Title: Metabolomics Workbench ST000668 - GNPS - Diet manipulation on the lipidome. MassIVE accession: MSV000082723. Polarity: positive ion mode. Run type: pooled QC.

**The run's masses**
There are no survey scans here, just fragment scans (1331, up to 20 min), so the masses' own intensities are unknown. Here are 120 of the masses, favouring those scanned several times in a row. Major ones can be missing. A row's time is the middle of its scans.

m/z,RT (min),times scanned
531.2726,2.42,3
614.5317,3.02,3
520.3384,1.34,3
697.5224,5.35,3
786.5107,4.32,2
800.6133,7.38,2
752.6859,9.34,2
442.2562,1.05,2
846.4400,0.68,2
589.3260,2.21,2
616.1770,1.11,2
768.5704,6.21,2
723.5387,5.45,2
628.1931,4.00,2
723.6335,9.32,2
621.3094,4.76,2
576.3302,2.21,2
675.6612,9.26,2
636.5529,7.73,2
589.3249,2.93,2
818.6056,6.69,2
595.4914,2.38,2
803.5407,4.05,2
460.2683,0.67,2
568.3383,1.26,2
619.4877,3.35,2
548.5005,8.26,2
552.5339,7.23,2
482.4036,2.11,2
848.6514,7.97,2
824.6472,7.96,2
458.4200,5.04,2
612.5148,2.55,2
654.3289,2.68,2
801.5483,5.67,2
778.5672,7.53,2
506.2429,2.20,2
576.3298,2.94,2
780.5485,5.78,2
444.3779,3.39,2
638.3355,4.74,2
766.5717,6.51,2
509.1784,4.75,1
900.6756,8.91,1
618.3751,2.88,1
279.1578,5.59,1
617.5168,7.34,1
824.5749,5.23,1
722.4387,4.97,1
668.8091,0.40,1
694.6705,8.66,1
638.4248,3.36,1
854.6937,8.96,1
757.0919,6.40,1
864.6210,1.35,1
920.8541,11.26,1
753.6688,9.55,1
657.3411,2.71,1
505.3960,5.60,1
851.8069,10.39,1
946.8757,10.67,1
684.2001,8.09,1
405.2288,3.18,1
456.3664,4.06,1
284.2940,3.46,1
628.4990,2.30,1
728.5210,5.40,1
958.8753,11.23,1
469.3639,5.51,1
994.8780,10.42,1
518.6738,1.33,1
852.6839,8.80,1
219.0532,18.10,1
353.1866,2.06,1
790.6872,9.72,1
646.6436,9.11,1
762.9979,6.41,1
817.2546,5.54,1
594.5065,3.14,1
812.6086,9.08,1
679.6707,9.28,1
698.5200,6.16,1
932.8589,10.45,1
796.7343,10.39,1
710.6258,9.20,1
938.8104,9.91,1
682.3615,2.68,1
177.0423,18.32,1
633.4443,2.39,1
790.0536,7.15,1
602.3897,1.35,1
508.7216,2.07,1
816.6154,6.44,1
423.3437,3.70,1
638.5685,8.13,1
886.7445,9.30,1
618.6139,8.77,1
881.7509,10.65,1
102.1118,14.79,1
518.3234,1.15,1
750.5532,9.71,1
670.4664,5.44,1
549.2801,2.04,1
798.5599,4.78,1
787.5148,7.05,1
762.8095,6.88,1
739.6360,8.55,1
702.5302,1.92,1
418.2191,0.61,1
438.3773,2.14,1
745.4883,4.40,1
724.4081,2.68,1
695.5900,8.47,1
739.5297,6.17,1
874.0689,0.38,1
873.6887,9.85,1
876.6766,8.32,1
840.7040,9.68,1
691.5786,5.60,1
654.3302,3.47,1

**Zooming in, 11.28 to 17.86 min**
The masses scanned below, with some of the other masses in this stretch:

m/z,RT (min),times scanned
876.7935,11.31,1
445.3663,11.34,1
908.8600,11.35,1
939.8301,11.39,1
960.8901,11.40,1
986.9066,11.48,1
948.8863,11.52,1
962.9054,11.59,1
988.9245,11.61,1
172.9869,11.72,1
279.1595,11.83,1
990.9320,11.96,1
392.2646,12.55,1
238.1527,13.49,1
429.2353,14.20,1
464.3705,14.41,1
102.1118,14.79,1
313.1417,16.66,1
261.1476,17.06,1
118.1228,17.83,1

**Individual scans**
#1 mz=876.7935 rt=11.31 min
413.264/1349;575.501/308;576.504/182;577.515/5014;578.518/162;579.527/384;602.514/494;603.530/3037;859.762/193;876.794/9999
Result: Lipid: TG 52:2 (C55H102O6, [M+NH4]+).
Assigned peaks:
  575.501 C37H67O4+
  577.515 C37H69O4+
  603.530 C39H71O4+
  876.794 precursor

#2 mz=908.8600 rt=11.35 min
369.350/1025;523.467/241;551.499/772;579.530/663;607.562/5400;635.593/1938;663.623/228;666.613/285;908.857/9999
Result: Level 3: TG 54:0 | C57H110O6 | [M+NH4]+.
Assigned peaks:
  369.350 C27H45+
  607.562 C39H75O4+
  635.593 C41H79O4+
  908.857 precursor

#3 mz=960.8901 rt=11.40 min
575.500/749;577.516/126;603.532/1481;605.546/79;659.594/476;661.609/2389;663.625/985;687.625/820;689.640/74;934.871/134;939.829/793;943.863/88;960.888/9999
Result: Lipid: TG 58:2 (C61H114O6, [M+NH4]+). Only the total of carbons and double bonds is known.
Assigned peaks:
  575.500 C37H67O4+
  577.516 C37H69O4+
  603.532 C39H71O4+
  659.594 C43H79O4+
  661.609 C43H81O4+
  663.625 C43H83O4+
  687.625 C45H83O4+
  960.888 precursor

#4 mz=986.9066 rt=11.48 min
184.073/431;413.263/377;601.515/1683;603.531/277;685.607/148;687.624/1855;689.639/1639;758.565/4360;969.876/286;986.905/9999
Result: Level 3: TG 60:3 | C63H116O6 | [M+NH4]+.
Assigned peaks:
  601.515 C39H69O4+
  603.531 C39H71O4+
  687.624 C45H83O4+
  689.639 C45H85O4+
  986.905 precursor

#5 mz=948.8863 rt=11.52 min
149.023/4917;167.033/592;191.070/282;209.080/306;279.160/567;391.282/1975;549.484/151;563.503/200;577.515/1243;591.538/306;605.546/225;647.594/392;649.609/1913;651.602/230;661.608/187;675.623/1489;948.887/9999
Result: [M+NH4]+ of TG 57:1, C60H114O6 (rule-based lipid annotation). Sum composition; the individual chains are not resolved.
Assigned peaks:
  149.023 C8H5O3+
  167.033 C8H7O4+
  191.070 C11H11O3+
  209.080 C11H13O4+
  279.160 C16H23O4+
  391.282 C24H39O4+
  563.503 C36H67O4+
  577.515 C37H69O4+
  591.538 C38H71O4+
  605.546 C39H73O4+
  647.594 C42H79O4+
  649.609 C42H81O4+
  948.887 precursor

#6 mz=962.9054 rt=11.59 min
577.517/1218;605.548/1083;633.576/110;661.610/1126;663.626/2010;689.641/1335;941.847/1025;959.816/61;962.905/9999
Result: Level 3: TG 58:1 | C61H116O6 | [M+NH4]+.
Assigned peaks:
  577.517 C37H69O4+
  605.548 C39H73O4+
  661.610 C43H81O4+
  663.626 C43H83O4+
  689.641 C45H85O4+
  962.905 precursor

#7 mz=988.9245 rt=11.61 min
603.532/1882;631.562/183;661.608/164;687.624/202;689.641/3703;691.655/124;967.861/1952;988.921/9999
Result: [M+NH4]+ of TG 60:2, C63H118O6 (rule-based lipid annotation). Sum composition; the individual chains are not resolved.
Assigned peaks:
  603.532 C39H71O4+
  631.562 C41H75O4+
  661.608 C43H81O4+
  687.624 C45H83O4+
  689.641 C45H85O4+
  988.921 precursor

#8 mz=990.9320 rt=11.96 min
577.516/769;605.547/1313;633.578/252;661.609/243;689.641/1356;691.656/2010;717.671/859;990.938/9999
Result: Tentative composition C63H124NO6+.
Assigned peaks:
  577.516 C37H69O4+
  605.547 C39H73O4+
  633.578 C41H77O4+
  661.609 C43H81O4+
  689.641 C45H85O4+
  691.656 C45H87O4+
  717.671 C47H89O4+
  990.938 precursor

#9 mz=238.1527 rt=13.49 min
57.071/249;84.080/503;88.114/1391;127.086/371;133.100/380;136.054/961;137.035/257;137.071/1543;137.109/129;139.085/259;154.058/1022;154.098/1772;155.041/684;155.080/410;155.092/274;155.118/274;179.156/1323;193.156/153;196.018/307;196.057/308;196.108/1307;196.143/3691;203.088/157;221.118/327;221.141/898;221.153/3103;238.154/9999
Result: Losses from the precursor: C2H2O to 196.143. Low-mass fragments fit 155.118 C8H15N2O+, 84.080 C5H10N+, 57.071 C4H9+. Candidate ion formulas, none certain: C12H20N3O2+, score 0.08.

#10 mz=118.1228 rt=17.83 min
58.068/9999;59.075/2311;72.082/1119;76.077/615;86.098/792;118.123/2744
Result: Losses from the precursor: C2H6O to 72.082. Low-mass fragments fit 76.077 C3H10NO+.

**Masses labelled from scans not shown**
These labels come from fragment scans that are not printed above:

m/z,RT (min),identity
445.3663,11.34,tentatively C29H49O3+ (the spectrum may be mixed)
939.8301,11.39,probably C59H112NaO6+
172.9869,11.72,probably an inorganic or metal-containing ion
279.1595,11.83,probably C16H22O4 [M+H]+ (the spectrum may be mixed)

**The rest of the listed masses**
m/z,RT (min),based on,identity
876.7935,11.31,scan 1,"TG 52:2, C55H102O6 [M+NH4]+"
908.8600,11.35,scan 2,"TG 54:0, C57H110O6 [M+NH4]+"
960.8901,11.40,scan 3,"TG 58:2, C61H114O6 [M+NH4]+"
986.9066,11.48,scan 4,"TG 60:3, C63H116O6 [M+NH4]+"
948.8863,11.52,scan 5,"TG 57:1, C60H114O6 [M+NH4]+"
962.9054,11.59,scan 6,"TG 58:1, C61H116O6 [M+NH4]+"
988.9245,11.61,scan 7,"TG 60:2, C63H118O6 [M+NH4]+"
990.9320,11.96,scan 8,tentatively C63H124NO6+
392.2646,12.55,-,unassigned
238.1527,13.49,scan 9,unassigned
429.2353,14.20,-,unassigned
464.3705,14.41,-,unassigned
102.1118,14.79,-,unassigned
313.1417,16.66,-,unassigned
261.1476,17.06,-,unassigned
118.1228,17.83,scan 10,unassigned